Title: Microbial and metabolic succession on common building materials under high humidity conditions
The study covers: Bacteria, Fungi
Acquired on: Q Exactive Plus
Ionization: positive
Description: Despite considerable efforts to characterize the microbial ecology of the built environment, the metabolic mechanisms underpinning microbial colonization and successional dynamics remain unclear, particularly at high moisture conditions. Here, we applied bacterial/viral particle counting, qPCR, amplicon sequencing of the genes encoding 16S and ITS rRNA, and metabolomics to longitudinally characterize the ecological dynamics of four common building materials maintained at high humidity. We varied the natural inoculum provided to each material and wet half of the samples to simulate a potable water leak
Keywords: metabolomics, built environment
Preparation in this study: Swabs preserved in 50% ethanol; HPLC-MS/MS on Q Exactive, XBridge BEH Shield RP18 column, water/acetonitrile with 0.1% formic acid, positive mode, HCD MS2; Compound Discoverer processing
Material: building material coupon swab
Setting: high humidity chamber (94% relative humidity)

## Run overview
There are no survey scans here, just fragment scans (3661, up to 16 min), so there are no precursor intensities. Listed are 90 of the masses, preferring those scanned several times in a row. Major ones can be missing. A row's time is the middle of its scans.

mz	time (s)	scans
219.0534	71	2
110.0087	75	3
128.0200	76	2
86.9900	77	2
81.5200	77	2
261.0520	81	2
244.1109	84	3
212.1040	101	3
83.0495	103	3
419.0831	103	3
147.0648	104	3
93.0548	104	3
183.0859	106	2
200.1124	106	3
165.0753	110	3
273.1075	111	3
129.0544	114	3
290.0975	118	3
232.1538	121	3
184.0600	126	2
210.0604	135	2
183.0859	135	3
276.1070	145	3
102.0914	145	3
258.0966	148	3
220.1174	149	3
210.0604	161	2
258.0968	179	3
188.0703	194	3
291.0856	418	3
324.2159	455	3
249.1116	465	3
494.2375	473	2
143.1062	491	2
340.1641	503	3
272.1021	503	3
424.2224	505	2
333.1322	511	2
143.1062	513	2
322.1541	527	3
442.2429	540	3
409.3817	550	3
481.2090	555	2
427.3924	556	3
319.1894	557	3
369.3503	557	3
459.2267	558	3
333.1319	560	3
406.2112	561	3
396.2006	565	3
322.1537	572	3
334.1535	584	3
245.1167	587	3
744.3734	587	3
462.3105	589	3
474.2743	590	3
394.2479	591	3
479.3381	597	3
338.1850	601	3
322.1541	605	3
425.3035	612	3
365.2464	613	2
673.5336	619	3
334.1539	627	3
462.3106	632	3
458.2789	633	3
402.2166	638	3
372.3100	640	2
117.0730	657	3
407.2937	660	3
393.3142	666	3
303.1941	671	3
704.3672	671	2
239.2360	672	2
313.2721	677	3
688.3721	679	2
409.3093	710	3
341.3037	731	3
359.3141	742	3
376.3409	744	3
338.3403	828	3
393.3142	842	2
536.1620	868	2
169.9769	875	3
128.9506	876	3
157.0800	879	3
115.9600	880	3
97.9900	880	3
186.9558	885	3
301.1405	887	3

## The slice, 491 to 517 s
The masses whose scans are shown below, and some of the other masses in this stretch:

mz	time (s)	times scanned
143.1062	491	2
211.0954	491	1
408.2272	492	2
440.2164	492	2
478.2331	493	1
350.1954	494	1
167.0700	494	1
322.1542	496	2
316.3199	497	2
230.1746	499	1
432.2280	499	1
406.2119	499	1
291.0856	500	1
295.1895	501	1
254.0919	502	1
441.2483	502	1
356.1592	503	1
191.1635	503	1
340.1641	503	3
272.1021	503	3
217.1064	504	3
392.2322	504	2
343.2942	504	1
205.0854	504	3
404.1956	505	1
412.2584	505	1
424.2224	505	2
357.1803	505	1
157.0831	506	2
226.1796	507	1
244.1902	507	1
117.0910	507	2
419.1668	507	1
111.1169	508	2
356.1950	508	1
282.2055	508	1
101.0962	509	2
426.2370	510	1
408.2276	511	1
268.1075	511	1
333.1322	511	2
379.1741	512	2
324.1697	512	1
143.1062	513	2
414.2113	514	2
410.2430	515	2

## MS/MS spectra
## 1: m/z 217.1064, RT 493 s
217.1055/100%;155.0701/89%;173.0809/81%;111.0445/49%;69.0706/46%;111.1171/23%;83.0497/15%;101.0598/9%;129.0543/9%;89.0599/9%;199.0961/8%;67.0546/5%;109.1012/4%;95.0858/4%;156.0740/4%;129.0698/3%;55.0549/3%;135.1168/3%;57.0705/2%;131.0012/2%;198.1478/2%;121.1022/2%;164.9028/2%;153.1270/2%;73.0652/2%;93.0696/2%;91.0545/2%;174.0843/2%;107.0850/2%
Candidate ion formulas, none certain: C10H17O5+ 0.84. Assuming C10H17O5+: assigned ions: 199.0961 C10H15O4+, 173.0809 C8H13O4+, 155.0701 C8H11O3+, 129.0543 C6H9O3+, 111.1171 C8H15+, 111.0445 C6H7O2+, 109.1012 C8H13+, 101.0598 C5H9O2+, 95.0858 C7H11+, 89.0599 C4H9O2+, 83.0497 C5H7O+, 69.0706 C5H9+, 67.0546 C5H7+.

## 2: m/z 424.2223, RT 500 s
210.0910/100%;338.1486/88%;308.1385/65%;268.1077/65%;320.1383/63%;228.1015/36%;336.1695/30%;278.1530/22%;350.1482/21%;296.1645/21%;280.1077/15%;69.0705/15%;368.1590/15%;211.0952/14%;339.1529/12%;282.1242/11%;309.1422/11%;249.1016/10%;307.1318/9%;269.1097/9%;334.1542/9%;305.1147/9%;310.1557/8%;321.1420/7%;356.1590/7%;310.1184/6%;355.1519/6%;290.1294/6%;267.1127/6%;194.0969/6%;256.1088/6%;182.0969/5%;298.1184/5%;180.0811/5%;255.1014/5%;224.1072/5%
Ion C24H30N3O4+, likely [M+H]+ of C24H29N3O4; structure open. Estimated probability 0.93.
Assigned peaks:
368.1590 C20H22N3O4+ loss of C4H8
356.1590 C19H22N3O4+ loss of C5H8
338.1486 C19H20N3O3+ loss of C5H10O
336.1695 C20H22N3O2+ loss of C4H8O2
334.1542 C20H20N3O2+ loss of C4H10O2
320.1383 C19H18N3O2+
310.1557 C18H20N3O2+
310.1184 C17H16N3O3+
308.1385 C18H18N3O2+
298.1184 C16H16N3O3+
296.1645 C19H22NO2+
290.1294 C18H16N3O+
282.1242 C16H16N3O2+
280.1077 C16H14N3O2+
278.1530 C19H20NO+
268.1077 C15H14N3O2+
267.1127 C16H15N2O2+
256.1088 C14H14N3O2+
255.1014 C16H15O3+
249.1016 C16H13N2O+
228.1015 C14H14NO2+
224.1072 C15H14NO+
210.0910 C14H12NO+
194.0969 C14H12N+
182.0969 C13H12N+
180.0811 C13H10N+
69.0705 C5H9+

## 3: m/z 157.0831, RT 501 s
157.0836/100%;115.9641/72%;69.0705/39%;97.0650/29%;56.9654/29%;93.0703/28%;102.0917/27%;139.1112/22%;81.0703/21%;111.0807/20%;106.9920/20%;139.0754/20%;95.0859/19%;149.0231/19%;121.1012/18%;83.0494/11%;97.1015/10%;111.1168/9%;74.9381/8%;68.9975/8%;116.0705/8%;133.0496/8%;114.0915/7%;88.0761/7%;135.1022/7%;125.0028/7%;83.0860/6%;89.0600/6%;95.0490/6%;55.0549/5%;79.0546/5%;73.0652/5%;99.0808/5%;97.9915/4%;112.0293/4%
The ion is C6H14NaO3+. Another ion of the same compound would help confirm this. Some main peaks are unassigned, so the spectrum may be mixed.

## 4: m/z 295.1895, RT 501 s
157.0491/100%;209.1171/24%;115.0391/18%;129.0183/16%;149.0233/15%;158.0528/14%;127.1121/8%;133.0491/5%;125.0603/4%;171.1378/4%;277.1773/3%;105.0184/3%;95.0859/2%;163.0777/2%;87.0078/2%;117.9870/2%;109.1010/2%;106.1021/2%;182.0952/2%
Ion C17H27O4+, likely [M+H]+ of C17H26O4; structure open. Estimated probability 0.72.
Assigned peaks:
209.1171 C12H17O3+ loss of C5H10O
157.0491 C7H9O4+
149.0233 C8H5O3+
133.0491 C5H9O4+
129.0183 C5H5O4+
127.1121 C8H15O+
125.0603 C7H9O2+
115.0391 C5H7O3+

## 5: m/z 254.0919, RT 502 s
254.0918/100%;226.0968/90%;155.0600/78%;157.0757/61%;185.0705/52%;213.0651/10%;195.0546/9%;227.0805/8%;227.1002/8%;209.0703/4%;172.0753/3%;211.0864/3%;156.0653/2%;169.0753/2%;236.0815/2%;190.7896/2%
The ion is C14H12N3O2+. Estimated probability 1.00.
Assigned peaks:
254.0918 precursor
227.0805 C13H11N2O2+ loss of HCN
226.0968 C13H12N3O+ loss of CO
213.0651 C12H9N2O2+ loss of C2H3N
209.0703 C13H9N2O+ loss of CH3NO
195.0546 C12H7N2O+ loss of C2H5NO
185.0705 C11H9N2O+ loss of C3H3NO
157.0757 C10H9N2+ loss of C4H3NO2
155.0600 C10H7N2+ loss of C4H5NO2

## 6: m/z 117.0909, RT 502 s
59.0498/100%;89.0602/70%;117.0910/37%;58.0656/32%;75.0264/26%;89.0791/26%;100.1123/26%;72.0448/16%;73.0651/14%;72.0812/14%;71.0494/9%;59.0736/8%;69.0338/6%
Best ion formula, uncertain: C6H13O2+. Estimated probability 0.76.
Assigned peaks:
117.0910 precursor
89.0602 C4H9O2+ loss of C2H4
73.0651 C4H9O+ loss of C2H4O
71.0494 C4H7O+ loss of C2H6O
69.0338 C4H5O+
59.0498 C3H7O+ loss of C3H6O

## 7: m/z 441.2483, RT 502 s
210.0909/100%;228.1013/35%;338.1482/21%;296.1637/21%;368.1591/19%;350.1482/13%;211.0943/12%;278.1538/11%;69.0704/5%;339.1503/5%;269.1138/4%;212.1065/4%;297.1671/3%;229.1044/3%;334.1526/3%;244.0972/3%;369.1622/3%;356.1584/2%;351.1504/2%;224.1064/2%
Appears at about the same time as scan 2, and together they fit one molecule, C24H29N3O4, as [M+H]+ there and [M+NH4]+ here. So this ion is probably C24H33N4O4+.
Assigned peaks:
368.1591 C20H22N3O4+ loss of C4H11N
296.1637 C19H22NO2+
278.1538 C19H20NO+
228.1013 C14H14NO2+
210.0909 C14H12NO+
69.0704 C5H9+

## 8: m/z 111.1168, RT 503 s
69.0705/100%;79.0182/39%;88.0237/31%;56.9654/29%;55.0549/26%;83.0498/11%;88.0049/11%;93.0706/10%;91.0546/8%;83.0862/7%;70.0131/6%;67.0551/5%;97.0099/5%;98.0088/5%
The ion is C8H15+. A better scan would help confirm this.

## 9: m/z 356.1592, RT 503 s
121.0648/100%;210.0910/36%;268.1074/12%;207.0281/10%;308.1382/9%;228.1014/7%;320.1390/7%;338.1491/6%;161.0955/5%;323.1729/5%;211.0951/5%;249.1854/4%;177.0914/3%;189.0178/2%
Ion C19H22N3O4+, likely [M+H]+ of C19H21N3O4; structure open. Estimated probability 0.80.
Assigned peaks:
338.1491 C19H20N3O3+ loss of H2O
320.1390 C19H18N3O2+ loss of 2 H2O
308.1382 C18H18N3O2+ loss of CH4O2
268.1074 C15H14N3O2+ loss of C4H8O2
228.1014 C14H14NO2+
210.0910 C14H12NO+
161.0955 C11H13O+
121.0648 C8H9O+

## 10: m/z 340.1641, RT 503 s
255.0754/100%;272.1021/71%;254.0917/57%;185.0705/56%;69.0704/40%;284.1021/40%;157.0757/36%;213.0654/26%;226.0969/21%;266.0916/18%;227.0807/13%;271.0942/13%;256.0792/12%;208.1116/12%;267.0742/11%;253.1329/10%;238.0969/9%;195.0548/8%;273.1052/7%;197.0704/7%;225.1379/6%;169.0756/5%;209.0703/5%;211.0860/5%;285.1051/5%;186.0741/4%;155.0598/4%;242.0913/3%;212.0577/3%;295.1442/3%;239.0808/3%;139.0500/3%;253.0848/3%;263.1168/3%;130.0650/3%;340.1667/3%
Ion C19H22N3O3+, likely [M+H]+ of C19H21N3O3; structure open. Estimated probability 0.96.
Assigned peaks:
340.1667 precursor
284.1021 C15H14N3O3+ loss of C4H8
272.1021 C14H14N3O3+ loss of C5H8
271.0942 C14H13N3O3+•
266.0916 C15H12N3O2+ loss of C4H10O
255.0754 C14H11N2O3+ loss of C5H11N
254.0917 C14H12N3O2+ loss of C5H10O
253.1329 C16H17N2O+ loss of C3H5NO2
238.0969 C14H12N3O+
227.0807 C13H11N2O2+
226.0969 C13H12N3O+
225.1379 C15H17N2+
213.0654 C12H9N2O2+
211.0860 C13H11N2O+
209.0703 C13H9N2O+
208.1116 C15H14N+
197.0704 C12H9N2O+
195.0548 C12H7N2O+
185.0705 C11H9N2O+
169.0756 C11H9N2+
157.0757 C10H9N2+
69.0704 C5H9+
Possible structures for C19H21N3O3 [M+H]+ (probability):
C=CC(C)(C)c1[nH]c2ccccc2c1C=C1NC(=O)C(C)(O)NC1=O, p=0.16
Cristatumin A, C=CC(C)(C)c1[nH]c2ccccc2c1C=C1NC(=O)C(CO)NC1=O, p=0.06
not listed, p=0.78

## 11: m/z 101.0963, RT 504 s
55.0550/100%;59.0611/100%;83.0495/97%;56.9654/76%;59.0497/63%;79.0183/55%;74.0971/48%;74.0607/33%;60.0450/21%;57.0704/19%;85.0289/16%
Best ion formula, uncertain: C6H13O+. A better scan would help confirm this. Some main peaks are unassigned, so the spectrum may be mixed.

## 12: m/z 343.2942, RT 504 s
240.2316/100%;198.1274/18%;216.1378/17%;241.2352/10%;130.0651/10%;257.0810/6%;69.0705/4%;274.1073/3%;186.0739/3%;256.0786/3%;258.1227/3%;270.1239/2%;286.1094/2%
The ion is C19H39N2O3+. Estimated probability 0.95. Likely class: Carboxylic acids and derivatives.
Assigned peaks:
240.2316 C15H30NO+
130.0651 C9H8N+

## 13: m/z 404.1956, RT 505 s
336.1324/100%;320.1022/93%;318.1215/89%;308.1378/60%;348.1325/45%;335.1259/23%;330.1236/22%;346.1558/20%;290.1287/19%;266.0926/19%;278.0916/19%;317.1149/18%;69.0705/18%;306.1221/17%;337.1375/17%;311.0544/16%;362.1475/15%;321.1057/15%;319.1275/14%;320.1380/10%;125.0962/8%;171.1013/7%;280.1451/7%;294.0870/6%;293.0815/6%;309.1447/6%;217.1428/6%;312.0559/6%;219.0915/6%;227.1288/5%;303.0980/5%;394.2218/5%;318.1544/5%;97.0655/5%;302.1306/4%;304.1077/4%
Best ion formula, uncertain: C24H26N3O3+.

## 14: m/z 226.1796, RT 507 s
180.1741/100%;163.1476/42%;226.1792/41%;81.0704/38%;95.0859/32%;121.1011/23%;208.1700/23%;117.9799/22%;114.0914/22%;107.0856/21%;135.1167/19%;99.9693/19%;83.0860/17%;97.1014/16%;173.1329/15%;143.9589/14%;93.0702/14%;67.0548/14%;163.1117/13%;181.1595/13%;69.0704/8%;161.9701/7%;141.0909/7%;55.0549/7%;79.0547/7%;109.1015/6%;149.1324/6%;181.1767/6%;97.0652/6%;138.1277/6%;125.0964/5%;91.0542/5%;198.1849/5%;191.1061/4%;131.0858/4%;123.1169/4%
The ion is C13H24NO2+. Estimated probability 1.00.
Assigned peaks:
226.1792 precursor
208.1700 C13H22NO+ loss of H2O
198.1849 C12H24NO+ loss of CO
181.1595 C12H21O+ loss of CH3NO
180.1741 C12H22N+ loss of CH2O2
173.1329 C13H17+ loss of 2 H2O + NH3
163.1476 C12H19+ loss of CH5NO2
163.1117 C11H15O+
149.1324 C11H17+ loss of C2H7NO2
141.0909 C8H13O2+ loss of C5H11N
138.1277 C9H16N+ loss of C4H8O2
135.1167 C10H15+ loss of C3H9NO2
131.0858 C10H11+
125.0964 C8H13O+
123.1169 C9H15+
121.1011 C9H13+
114.0914 C6H12NO+
109.1015 C8H13+
107.0856 C8H11+
97.1014 C7H13+
97.0652 C6H9O+
95.0859 C7H11+
93.0702 C7H9+
91.0542 C7H7+
83.0860 C6H11+
81.0704 C6H9+
79.0547 C6H7+
69.0704 C5H9+
67.0548 C5H7+
55.0549 C4H7+

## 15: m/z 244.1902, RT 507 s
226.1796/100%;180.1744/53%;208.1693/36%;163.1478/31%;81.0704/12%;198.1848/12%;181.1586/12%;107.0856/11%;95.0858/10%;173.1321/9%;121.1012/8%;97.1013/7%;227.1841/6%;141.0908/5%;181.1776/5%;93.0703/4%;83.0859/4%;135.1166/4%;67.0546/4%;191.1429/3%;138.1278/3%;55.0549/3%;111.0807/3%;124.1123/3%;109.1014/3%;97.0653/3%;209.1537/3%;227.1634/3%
Ion C13H26NO3+, likely [M+H]+ of C13H25NO3; structure open. Estimated probability 0.98. Likely class: Fatty Acyls.
Assigned peaks:
226.1796 C13H24NO2+ loss of H2O
208.1693 C13H22NO+ loss of 2 H2O
198.1848 C12H24NO+ loss of CH2O2
181.1586 C12H21O+ loss of CH5NO2
180.1744 C12H22N+ loss of CH2O2 + H2O
173.1321 C13H17+
163.1478 C12H19+
141.0908 C8H13O2+
135.1166 C10H15+
121.1012 C9H13+
107.0856 C8H11+
97.1013 C7H13+
95.0858 C7H11+
93.0703 C7H9+
83.0859 C6H11+
81.0704 C6H9+
67.0546 C5H7+
Possible structures for C13H25NO3 [M+H]+ (probability):
13-amino-13-oxotridecanoic acid, NC(=O)CCCCCCCCCCCC(=O)O (in silico), p=0.21
not listed, p=0.79

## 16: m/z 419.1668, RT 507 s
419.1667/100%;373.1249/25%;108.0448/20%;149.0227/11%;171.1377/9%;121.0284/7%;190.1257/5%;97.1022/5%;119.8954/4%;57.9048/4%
Best ion formula, uncertain: C20H28NaO8+. Estimated probability 0.51.
Assigned peaks:
419.1667 precursor
373.1249 C18H22NaO7+ loss of C2H6O
171.1377 C10H19O2+
149.0227 C8H5O3+
121.0284 C7H5O2+
97.1022 C7H13+
Possible structures for C20H28O8 [M+Na]+ (probability):
CCOC(=O)C1(CCC(C)=O)CC(=O)C(CCC(C)=O)(C(=O)OCC)CC1=O, p=0.13
not listed, p=0.87

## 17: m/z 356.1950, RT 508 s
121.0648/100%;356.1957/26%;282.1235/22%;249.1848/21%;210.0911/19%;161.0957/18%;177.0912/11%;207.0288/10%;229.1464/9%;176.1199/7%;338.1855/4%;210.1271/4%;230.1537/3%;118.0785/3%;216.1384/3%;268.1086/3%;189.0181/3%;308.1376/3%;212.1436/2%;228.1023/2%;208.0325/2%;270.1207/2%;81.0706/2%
Candidate ion formulas, none certain: C20H26N3O3+ 0.81. Top candidate: [M+H]+ of C20H25N3O3. Assuming C20H26N3O3+: fragment formulas: 338.1855 C20H24N3O2+, 282.1235 C16H16N3O2+, 210.0911 C14H12NO+, 177.0912 C11H13O2+, 161.0957 C11H13O+, 121.0648 C8H9O+.

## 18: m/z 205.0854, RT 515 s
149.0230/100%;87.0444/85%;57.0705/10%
The ion is C12H13O3+. Estimated probability 1.00.
Assigned peaks:
149.0230 C8H5O3+ loss of C4H8
87.0444 C4H7O2+
57.0705 C4H9+

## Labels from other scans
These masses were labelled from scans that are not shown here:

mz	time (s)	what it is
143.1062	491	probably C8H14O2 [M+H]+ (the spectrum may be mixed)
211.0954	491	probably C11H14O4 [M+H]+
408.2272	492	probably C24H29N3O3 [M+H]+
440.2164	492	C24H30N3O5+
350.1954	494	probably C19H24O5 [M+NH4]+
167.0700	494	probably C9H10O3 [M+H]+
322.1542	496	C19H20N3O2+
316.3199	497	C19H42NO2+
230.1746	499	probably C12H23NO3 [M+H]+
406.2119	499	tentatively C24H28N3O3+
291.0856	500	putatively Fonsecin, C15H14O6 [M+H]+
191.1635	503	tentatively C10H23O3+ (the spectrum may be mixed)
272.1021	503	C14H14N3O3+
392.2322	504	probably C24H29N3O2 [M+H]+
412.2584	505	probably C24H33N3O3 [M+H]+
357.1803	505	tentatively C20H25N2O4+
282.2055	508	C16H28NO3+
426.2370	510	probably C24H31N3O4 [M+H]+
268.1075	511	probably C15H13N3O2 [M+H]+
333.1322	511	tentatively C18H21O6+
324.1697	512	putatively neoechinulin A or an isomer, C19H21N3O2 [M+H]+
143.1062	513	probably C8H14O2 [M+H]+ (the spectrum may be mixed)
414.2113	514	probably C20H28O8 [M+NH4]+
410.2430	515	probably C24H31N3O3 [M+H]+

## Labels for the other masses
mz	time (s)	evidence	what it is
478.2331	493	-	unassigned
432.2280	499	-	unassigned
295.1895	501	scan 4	probably C17H26O4 [M+H]+
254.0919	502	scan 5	C14H12N3O2+
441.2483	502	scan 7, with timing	probably [M+NH4]+ of the molecule that gives 424.2224 (C24H29N3O4)
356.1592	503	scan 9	probably C19H21N3O4 [M+H]+
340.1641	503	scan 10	probably C19H21N3O3 [M+H]+
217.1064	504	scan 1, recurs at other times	unassigned (perhaps background, or a peak's tail)
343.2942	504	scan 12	C19H39N2O3+
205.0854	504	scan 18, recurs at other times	C12H13O3+ (perhaps background, or a peak's tail)
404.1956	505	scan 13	tentatively C24H26N3O3+
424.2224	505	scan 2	probably C24H29N3O4 [M+H]+
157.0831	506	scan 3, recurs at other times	probably C6H14NaO3+ (the spectrum may be mixed) (perhaps background, or a peak's tail)
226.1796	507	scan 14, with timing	probably [M+H-H2O]+ of the molecule that gives 244.1902 (C13H25NO3)
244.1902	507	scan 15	probably C13H25NO3 [M+H]+
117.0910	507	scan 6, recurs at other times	tentatively C6H13O2+ (perhaps background, or a peak's tail)
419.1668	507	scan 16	tentatively C20H28NaO8+
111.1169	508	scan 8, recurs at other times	probably C8H15+ (perhaps background, or a peak's tail)
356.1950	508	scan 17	unassigned
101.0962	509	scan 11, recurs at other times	tentatively C6H13O+ (the spectrum may be mixed) (perhaps background, or a peak's tail)
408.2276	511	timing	probably [M+H-H2O]+ of the molecule that gives 426.2370 (C24H31N3O4)
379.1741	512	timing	probably [M+H-H2O]+ of the molecule that gives 414.2113 (C20H28O8)

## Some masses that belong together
- At 505 s, 2 masses probably come from one molecule, C24H29N3O4: 424.2224 [M+H]+ and 441.2483 [M+NH4]+.
- At 507 s, 2 masses probably come from one molecule, C13H25NO3: 244.1902 [M+H]+ and 226.1796 [M+H-H2O]+.
- At 510 s, 2 masses probably come from one molecule, C24H31N3O4: 426.2370 [M+H]+ and 408.2276 [M+H-H2O]+.
- At 514 s, 2 masses probably come from one molecule, C20H28O8: 414.2113 [M+NH4]+ and 379.1741 [M+H-H2O]+.